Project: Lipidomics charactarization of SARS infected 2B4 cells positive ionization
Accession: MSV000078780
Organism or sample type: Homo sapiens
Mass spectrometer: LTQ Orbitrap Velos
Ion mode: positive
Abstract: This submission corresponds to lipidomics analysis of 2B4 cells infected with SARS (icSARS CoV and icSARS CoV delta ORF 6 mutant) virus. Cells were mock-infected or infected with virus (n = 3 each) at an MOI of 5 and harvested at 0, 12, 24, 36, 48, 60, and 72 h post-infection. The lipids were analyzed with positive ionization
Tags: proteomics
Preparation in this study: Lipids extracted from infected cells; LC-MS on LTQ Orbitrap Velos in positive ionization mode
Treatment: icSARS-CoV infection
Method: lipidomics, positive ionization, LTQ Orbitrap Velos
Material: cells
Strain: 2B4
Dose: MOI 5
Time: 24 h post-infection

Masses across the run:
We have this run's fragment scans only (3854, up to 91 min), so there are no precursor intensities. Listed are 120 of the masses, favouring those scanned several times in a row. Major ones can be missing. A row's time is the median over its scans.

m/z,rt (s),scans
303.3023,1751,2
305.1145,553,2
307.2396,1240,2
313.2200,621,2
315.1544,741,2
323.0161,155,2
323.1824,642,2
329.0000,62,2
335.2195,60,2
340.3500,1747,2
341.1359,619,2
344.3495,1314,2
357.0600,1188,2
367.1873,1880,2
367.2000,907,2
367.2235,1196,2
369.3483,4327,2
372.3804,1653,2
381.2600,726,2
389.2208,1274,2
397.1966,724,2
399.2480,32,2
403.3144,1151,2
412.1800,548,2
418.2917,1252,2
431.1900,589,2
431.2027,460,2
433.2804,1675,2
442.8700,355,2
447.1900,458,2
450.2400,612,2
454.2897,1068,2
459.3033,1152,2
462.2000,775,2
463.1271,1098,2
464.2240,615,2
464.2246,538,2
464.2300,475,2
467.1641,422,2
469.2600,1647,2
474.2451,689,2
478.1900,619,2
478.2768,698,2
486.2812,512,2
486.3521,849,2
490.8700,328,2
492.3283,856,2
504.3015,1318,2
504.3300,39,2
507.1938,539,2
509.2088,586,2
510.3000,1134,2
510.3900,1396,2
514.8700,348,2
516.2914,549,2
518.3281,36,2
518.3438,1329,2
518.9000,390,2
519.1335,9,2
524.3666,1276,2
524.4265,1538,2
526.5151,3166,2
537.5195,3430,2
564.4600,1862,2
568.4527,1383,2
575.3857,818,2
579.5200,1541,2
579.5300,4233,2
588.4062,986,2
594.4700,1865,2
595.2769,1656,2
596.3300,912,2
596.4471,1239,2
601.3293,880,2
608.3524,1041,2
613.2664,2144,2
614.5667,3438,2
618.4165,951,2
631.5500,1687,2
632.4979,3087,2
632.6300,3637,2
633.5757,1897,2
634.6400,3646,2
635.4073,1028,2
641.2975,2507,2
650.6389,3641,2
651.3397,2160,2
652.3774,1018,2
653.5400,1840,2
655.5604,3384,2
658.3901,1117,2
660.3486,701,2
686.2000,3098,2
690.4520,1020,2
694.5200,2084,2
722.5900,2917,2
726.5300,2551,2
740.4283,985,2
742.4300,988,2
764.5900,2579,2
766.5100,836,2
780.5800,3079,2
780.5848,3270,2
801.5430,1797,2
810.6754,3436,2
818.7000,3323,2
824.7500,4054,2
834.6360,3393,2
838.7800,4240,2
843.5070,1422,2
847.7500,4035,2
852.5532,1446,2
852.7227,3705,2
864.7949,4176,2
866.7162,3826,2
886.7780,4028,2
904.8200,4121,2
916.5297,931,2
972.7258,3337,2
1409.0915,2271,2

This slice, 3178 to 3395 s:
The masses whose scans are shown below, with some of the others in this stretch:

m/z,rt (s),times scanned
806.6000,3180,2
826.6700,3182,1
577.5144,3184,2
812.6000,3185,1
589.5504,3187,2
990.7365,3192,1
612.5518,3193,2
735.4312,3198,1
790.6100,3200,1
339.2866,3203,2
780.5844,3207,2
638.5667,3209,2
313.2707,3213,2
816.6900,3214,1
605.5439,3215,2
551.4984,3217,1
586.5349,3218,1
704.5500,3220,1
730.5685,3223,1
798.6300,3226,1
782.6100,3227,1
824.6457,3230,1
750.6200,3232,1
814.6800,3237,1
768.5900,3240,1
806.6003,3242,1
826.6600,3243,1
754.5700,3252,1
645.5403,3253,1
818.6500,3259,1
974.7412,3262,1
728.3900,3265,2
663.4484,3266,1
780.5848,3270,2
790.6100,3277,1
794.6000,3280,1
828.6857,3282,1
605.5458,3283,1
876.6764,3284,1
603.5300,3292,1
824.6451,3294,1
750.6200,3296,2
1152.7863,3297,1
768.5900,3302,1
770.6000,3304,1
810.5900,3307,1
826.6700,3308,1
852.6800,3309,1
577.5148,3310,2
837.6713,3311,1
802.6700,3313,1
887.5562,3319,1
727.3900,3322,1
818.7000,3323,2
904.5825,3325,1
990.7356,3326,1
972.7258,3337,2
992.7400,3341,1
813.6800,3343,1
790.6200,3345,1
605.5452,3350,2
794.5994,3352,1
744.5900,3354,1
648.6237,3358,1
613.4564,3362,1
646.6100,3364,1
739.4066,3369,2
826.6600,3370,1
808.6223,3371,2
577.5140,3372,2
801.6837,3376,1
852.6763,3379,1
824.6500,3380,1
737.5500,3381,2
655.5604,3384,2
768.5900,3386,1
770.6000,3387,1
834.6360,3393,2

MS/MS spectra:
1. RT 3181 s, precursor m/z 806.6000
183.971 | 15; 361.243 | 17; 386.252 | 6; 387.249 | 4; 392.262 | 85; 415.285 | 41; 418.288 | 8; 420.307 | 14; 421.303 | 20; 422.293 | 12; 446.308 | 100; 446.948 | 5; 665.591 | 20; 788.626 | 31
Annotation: Tentative composition C47H85NO7P+. A better scan would help confirm this.

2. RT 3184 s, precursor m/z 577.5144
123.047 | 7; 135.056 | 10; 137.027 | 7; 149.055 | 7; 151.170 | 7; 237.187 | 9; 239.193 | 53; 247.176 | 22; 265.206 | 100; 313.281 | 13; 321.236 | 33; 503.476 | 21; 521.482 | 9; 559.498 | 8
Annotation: Tentative composition C37H69O4+. A better scan would help confirm this.

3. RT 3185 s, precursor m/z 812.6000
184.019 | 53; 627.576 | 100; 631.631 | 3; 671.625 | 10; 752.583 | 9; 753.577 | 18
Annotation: A weak lead: PC 38:4, C46H84NO8P, [M+H]+. What was isolated is the M+2 isotope of that ion.

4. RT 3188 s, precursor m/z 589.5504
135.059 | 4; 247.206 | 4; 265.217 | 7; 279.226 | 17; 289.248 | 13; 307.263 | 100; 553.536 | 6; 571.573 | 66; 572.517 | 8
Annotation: The ion is C39H73O3+. A better scan would help confirm this.

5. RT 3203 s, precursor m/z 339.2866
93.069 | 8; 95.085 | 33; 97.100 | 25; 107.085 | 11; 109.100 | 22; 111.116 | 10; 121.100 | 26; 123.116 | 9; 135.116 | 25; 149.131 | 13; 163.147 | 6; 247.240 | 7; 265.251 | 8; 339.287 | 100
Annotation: The ion is C21H39O3+.
Peak formulas, by exact mass: 93.069 = C7H9+; 95.085 = C7H11+; 97.100 = C7H13+; 107.085 = C8H11+; 109.100 = C8H13+; 111.116 = C8H15+; 121.100 = C9H13+; 123.116 = C9H15+; 135.116 = C10H15+; 149.131 = C11H17+; 163.147 = C12H19+; 247.240 = C18H31+; 265.251 = C18H33O+; 339.287 = C21H39O3+ precursor

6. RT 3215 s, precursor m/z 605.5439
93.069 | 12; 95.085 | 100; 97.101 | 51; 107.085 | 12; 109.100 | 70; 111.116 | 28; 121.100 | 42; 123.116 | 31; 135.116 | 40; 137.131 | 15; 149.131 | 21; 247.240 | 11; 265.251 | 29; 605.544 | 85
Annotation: Likely formula C39H74O5 ([M+H-H2O]+, ion C39H73O4+). Likely class: Glycerolipids.
Peak formulas, by exact mass: 93.069 = C7H9+; 95.085 = C7H11+; 97.101 = C7H13+; 107.085 = C8H11+; 109.100 = C8H13+; 111.116 = C8H15+; 121.100 = C9H13+; 123.116 = C9H15+; 135.116 = C10H15+; 137.131 = C10H17+; 149.131 = C11H17+; 247.240 = C18H31+; 265.251 = C18H33O+; 605.544 = C39H73O4+ precursor

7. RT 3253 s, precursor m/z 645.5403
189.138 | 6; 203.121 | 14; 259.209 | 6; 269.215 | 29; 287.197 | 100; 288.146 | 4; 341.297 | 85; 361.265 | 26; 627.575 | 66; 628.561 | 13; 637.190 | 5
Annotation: Tentative composition C41H73O5+. Some main peaks are unassigned, so the spectrum may be mixed.

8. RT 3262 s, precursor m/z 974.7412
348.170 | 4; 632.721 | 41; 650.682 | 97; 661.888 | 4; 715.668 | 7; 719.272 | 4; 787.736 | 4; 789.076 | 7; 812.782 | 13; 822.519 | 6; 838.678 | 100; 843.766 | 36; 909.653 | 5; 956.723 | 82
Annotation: Tentative composition C54H104NO13+.

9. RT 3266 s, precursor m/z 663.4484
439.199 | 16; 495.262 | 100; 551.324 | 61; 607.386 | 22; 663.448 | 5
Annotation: [M+H]+ of C42H63O4P; probably Tris(2,4-di-tert-butylphenyl)phosphate, CC(C)(C)c1ccc(OP(=O)(Oc2ccc(C(C)(C)C)cc2C(C)(C)C)Oc2ccc(C(C)(C)C)cc2C(C)(C)C)c(C(C)(C)C)c1 or a near isomer. Likely class: Organic phosphoric acids and derivatives.
Chance of each structure for C42H63O4P [M+H]+: Tris(2,4-di-tert-butylphenyl)phosphate, CC(C)(C)c1ccc(OP(=O)(Oc2ccc(C(C)(C)C)cc2C(C)(C)C)Oc2ccc(C(C)(C)C)cc2C(C)(C)C)c(C(C)(C)C)c1 0.40; tris(3,5-ditert-butylphenyl) phosphate, CC(C)(C)c1cc(OP(=O)(Oc2cc(C(C)(C)C)cc(C(C)(C)C)c2)Oc2cc(C(C)(C)C)cc(C(C)(C)C)c2)cc(C(C)(C)C)c1 0.04; other 0.56
Peak formulas, by exact mass: 439.199 = C26H32O4P+; 495.262 = C30H40O4P+; 551.324 = C34H48O4P+; 607.386 = C38H56O4P+; 663.448 = C42H64O4P+ precursor

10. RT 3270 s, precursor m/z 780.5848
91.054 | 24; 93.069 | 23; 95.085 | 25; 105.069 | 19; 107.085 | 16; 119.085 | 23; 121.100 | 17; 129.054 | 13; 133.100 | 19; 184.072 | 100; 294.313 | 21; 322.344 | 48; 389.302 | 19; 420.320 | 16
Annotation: The ion is C45H83NO7P+. Likely class: Glycerophospholipids.
Peak formulas, by exact mass: 91.054 = C7H7+; 93.069 = C7H9+; 95.085 = C7H11+; 105.069 = C8H9+; 107.085 = C8H11+; 119.085 = C9H11+; 121.100 = C9H13+; 129.054 = C6H9O3+; 133.100 = C10H13+; 184.072 = C5H15NO4P+; 294.313 = C20H40N+; 322.344 = C22H44N+; 389.302 = C25H41O3+; 420.320 = C22H47NO4P+

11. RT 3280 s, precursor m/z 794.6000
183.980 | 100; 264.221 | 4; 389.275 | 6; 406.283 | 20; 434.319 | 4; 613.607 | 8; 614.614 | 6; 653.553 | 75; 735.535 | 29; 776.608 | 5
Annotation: Tentative composition C46H85NO7P+. A better scan would help confirm this.

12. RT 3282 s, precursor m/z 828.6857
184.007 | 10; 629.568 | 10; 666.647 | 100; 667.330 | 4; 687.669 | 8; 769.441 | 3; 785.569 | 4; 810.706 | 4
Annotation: Probably HexCer 42:1;O3, C48H93NO9, as [M+H]+. A better scan would help confirm this.
Peak formulas, by exact mass: 184.007 = C3H6NO8+; 629.568 = C38H77O6+

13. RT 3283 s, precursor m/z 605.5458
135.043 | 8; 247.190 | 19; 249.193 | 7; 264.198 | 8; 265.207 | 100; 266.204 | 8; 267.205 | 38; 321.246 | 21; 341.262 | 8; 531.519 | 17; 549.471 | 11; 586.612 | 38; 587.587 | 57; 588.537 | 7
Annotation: The ion is C39H73O4+. A better scan would help confirm this.

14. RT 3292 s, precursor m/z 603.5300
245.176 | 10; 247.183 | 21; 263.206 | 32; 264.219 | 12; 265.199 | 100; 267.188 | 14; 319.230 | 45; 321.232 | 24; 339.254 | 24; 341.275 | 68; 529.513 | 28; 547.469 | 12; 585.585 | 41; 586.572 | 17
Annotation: Tentative composition C39H71O4+.

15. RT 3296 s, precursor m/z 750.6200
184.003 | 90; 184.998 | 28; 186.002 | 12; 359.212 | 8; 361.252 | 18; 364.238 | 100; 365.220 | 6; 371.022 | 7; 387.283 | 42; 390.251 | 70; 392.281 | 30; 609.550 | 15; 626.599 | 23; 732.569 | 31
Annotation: Tentative composition C45H84NO7+. A better scan would help confirm this.

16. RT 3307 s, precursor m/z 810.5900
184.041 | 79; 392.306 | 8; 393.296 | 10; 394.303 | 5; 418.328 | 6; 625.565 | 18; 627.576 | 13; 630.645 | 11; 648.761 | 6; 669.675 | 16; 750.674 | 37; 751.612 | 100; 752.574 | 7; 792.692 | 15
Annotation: Tentative composition C46H85NO8P+. A better scan would help confirm this.

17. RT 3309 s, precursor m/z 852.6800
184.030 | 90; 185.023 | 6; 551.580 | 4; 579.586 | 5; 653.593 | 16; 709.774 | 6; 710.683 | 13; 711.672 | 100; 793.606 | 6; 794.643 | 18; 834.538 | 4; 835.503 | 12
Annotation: Tentative composition C50H95NO7P+. A better scan would help confirm this.
Peak formulas, by exact mass: 653.593 = C41H82O3P+; 711.672 = C45H92O3P+; 793.606 = C47H86O7P+

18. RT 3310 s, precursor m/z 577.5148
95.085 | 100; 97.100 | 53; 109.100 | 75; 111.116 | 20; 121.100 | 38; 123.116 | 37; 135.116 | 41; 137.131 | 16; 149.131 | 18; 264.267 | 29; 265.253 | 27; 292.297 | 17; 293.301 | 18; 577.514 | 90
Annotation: The ion is C37H69O4+.
Peak formulas, by exact mass: 95.085 = C7H11+; 97.100 = C7H13+; 109.100 = C8H13+; 111.116 = C8H15+; 121.100 = C9H13+; 123.116 = C9H15+; 135.116 = C10H15+; 137.131 = C10H17+; 149.131 = C11H17+; 577.514 = C37H69O4+ precursor

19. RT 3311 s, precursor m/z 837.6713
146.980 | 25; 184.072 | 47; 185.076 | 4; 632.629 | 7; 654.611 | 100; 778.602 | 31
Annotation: Probably SM 42:1;O2, C47H95N2O6P, as [M+Na]+.
Peak formulas, by exact mass: 146.980 = C2H5NaO4P+; 778.602 = C44H86NNaO6P+

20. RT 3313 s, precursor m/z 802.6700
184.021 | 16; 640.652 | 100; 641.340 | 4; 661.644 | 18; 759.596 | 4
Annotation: Tentative composition C46H92NO9+. A better scan would help confirm this.

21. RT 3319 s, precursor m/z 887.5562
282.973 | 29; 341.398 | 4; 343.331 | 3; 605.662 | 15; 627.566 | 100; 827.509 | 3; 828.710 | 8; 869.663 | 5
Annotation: Likely formula C47H83O13P ([M+H]+, ion C47H84O13P+). A better scan would help confirm this.
Peak formulas, by exact mass: 627.566 = C42H75O3+

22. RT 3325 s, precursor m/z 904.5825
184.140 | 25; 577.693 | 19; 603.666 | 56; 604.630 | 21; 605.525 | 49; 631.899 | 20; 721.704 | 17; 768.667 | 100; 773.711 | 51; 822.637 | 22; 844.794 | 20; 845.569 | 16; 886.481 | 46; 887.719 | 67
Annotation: Tentative composition C47H87NO13P+. Some main peaks are unassigned, so the spectrum may be mixed.

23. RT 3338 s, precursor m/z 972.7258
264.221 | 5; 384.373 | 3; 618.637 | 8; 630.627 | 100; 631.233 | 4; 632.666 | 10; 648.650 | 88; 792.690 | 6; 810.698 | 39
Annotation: Likely formula C54H101NO13 ([M+H]+, ion C54H102NO13+). Likely class: Sphingolipids. A better scan would help confirm this.
Peak formulas, by exact mass: 632.666 = C43H86NO+; 648.650 = C47H84+•; 792.690 = C45H94NO9+

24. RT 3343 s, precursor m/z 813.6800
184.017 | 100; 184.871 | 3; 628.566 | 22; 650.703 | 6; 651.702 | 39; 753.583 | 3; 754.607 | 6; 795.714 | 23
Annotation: Tentative composition C47H94N2O6P+. A better scan would help confirm this.

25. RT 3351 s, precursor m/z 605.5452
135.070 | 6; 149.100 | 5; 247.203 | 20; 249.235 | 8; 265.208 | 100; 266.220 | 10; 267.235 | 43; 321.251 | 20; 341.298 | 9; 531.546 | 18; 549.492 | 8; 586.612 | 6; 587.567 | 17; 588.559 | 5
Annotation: Tentative composition C39H73O4+. A better scan would help confirm this.

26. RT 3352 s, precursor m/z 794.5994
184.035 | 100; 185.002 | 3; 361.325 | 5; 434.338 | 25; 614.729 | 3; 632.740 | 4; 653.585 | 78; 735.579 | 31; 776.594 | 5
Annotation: Likely formula C46H84NO7P ([M+H]+, ion C46H85NO7P+). A better scan would help confirm this.
Peak formulas, by exact mass: 184.035 = C4H11NO5P+

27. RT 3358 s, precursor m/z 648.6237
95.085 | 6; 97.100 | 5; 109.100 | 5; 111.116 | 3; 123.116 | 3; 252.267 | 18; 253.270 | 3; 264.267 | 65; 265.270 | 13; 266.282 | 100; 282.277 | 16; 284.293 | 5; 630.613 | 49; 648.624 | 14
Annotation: Cer 18:1;O2/24:1, C42H81NO3, [M+H]+; ceramide by its class-specific fragments. Double-bond positions are not determined.
Peak formulas, by exact mass: 95.085 = C7H11+; 97.100 = C7H13+; 109.100 = C8H13+; 252.267 = C17H34N+; 264.267 = C18H34N+; 266.282 = C18H36N+; 282.277 = C18H36NO+; 284.293 = C18H38NO+; 630.613 = C42H80NO2+; 648.624 = C42H82NO3+ precursor

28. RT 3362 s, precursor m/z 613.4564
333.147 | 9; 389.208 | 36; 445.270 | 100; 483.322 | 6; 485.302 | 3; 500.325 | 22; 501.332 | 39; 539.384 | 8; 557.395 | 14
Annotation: Neutral losses: C4H8 to 557.395. Ranked ion formulas (unconfirmed): C42H61O3+, score 0.80. If right, neutral C42H60O3, [M+H]+. If C42H61O3+: assigned product ions: 557.395 C38H53O3+, 539.384 C38H51O2+, 501.332 C34H45O3+, 483.322 C34H43O2+, 445.270 C30H37O3+, 389.208 C26H29O3+, 333.147 C22H21O3+. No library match.

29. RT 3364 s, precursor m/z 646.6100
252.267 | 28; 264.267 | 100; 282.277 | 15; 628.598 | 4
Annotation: [M+H]+ of Cer 18:1;O2/24:2, C42H79NO3 (rule-based lipid annotation). Double-bond positions are not determined.
Peak formulas, by exact mass: 252.267 = C17H34N+; 264.267 = C18H34N+; 282.277 = C18H36NO+

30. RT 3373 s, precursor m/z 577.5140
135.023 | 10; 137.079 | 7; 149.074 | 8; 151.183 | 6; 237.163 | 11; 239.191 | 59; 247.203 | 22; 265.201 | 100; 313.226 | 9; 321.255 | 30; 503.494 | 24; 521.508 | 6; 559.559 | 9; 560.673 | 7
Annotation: The ion is C37H69O4+. A better scan would help confirm this.

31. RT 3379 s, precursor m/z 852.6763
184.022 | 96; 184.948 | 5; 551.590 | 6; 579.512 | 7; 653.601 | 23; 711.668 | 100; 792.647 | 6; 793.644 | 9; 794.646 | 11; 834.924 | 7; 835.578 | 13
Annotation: Tentative composition C50H95NO7P+. A better scan would help confirm this.

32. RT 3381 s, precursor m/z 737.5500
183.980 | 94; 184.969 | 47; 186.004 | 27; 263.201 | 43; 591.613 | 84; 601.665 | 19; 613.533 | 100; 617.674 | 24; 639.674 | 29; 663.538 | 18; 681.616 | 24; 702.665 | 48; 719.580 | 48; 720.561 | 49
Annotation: Tentative composition C42H78N2O6P+. A better scan would help confirm this.

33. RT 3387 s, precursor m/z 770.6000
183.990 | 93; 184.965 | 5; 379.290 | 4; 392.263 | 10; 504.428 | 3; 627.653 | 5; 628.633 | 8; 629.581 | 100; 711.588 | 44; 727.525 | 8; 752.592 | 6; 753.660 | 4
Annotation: Tentative composition C44H85NO7P+.
Peak formulas, by exact mass: 183.990 = C7H5O4P+•; 628.633 = C43H82NO+; 629.581 = C42H77O3+; 752.592 = C44H83NO6P+

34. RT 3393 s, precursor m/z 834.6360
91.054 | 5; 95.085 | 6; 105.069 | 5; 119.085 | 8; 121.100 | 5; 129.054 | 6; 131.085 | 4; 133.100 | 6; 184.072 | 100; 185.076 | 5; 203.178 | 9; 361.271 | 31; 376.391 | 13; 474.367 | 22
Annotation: Small ions: 133.100 C10H13+, 129.054 C6H9O3+, 119.085 C9H11+, 95.085 C7H11+. No formula scored well. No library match.

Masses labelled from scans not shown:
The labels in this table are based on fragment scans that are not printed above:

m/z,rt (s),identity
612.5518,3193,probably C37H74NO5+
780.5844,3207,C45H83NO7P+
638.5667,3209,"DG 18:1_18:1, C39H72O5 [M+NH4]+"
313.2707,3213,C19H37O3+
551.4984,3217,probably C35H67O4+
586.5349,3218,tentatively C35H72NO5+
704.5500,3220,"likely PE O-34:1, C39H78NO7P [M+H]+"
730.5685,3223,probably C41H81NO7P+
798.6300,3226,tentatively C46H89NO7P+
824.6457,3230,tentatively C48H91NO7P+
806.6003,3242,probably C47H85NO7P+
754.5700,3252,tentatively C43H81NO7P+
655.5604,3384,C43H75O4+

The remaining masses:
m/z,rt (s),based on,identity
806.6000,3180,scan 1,tentatively C47H85NO7P+
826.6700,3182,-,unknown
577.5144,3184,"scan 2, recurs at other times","tentatively C37H69O4+ (perhaps background, or a peak's tail)"
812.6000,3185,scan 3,perhaps an isotope peak of C46H85NO8P+
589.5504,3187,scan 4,probably C39H73O3+
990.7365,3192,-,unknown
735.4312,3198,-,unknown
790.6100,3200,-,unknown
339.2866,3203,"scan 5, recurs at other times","C21H39O3+ (perhaps background, or a peak's tail)"
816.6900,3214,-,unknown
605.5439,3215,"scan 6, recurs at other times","probably C39H74O5 [M+H-H2O]+ (perhaps background, or a peak's tail)"
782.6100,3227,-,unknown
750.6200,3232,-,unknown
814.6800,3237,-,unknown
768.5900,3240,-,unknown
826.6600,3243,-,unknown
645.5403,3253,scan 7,tentatively C41H73O5+ (the spectrum may be mixed)
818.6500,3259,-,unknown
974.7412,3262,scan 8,tentatively C54H104NO13+
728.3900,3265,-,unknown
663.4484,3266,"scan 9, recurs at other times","likely Tris(2,4-di-tert-butylphenyl)phosphate or an isomer, C42H63O4P [M+H]+, usually a lab contaminant (perhaps background, or a peak's tail)"
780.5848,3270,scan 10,C45H83NO7P+
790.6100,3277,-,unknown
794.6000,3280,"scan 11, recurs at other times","tentatively C46H85NO7P+ (perhaps background, or a peak's tail)"
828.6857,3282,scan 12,"likely HexCer 42:1;O3, C48H93NO9 [M+H]+"
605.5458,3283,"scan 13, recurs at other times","probably C39H73O4+ (perhaps background, or a peak's tail)"
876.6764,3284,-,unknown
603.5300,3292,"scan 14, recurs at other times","tentatively C39H71O4+ (perhaps background, or a peak's tail)"
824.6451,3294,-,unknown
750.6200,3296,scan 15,tentatively C45H84NO7+
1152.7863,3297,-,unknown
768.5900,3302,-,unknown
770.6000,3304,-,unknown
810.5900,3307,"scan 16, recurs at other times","tentatively C46H85NO8P+ (perhaps background, or a peak's tail)"
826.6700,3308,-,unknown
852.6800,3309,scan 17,tentatively C50H95NO7P+
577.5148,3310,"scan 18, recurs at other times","C37H69O4+ (perhaps background, or a peak's tail)"
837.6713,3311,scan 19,"likely SM 42:1;O2, C47H95N2O6P [M+Na]+"
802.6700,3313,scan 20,tentatively C46H92NO9+
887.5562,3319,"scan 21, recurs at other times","probably C47H83O13P [M+H]+ (perhaps background, or a peak's tail)"
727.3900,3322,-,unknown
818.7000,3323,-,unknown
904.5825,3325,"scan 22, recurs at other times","tentatively C47H87NO13P+ (the spectrum may be mixed) (perhaps background, or a peak's tail)"
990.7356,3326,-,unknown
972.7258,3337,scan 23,probably C54H101NO13 [M+H]+
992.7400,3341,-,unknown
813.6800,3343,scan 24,tentatively C47H94N2O6P+
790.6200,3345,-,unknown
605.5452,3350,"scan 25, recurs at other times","tentatively C39H73O4+ (perhaps background, or a peak's tail)"
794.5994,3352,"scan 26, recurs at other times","probably C46H84NO7P [M+H]+ (perhaps background, or a peak's tail)"
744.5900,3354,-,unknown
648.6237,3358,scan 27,"Cer 18:1;O2/24:1, C42H81NO3 [M+H]+"
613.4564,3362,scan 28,unknown
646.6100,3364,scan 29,"Cer 18:1;O2/24:2, C42H79NO3 [M+H]+"
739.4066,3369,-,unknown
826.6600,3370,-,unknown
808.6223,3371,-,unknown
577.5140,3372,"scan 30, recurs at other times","probably C37H69O4+ (perhaps background, or a peak's tail)"
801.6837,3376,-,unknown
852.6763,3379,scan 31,tentatively C50H95NO7P+
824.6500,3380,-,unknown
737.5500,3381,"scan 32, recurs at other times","tentatively C42H78N2O6P+ (perhaps background, or a peak's tail)"
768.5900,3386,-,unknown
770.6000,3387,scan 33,tentatively C44H85NO7P+
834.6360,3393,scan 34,unknown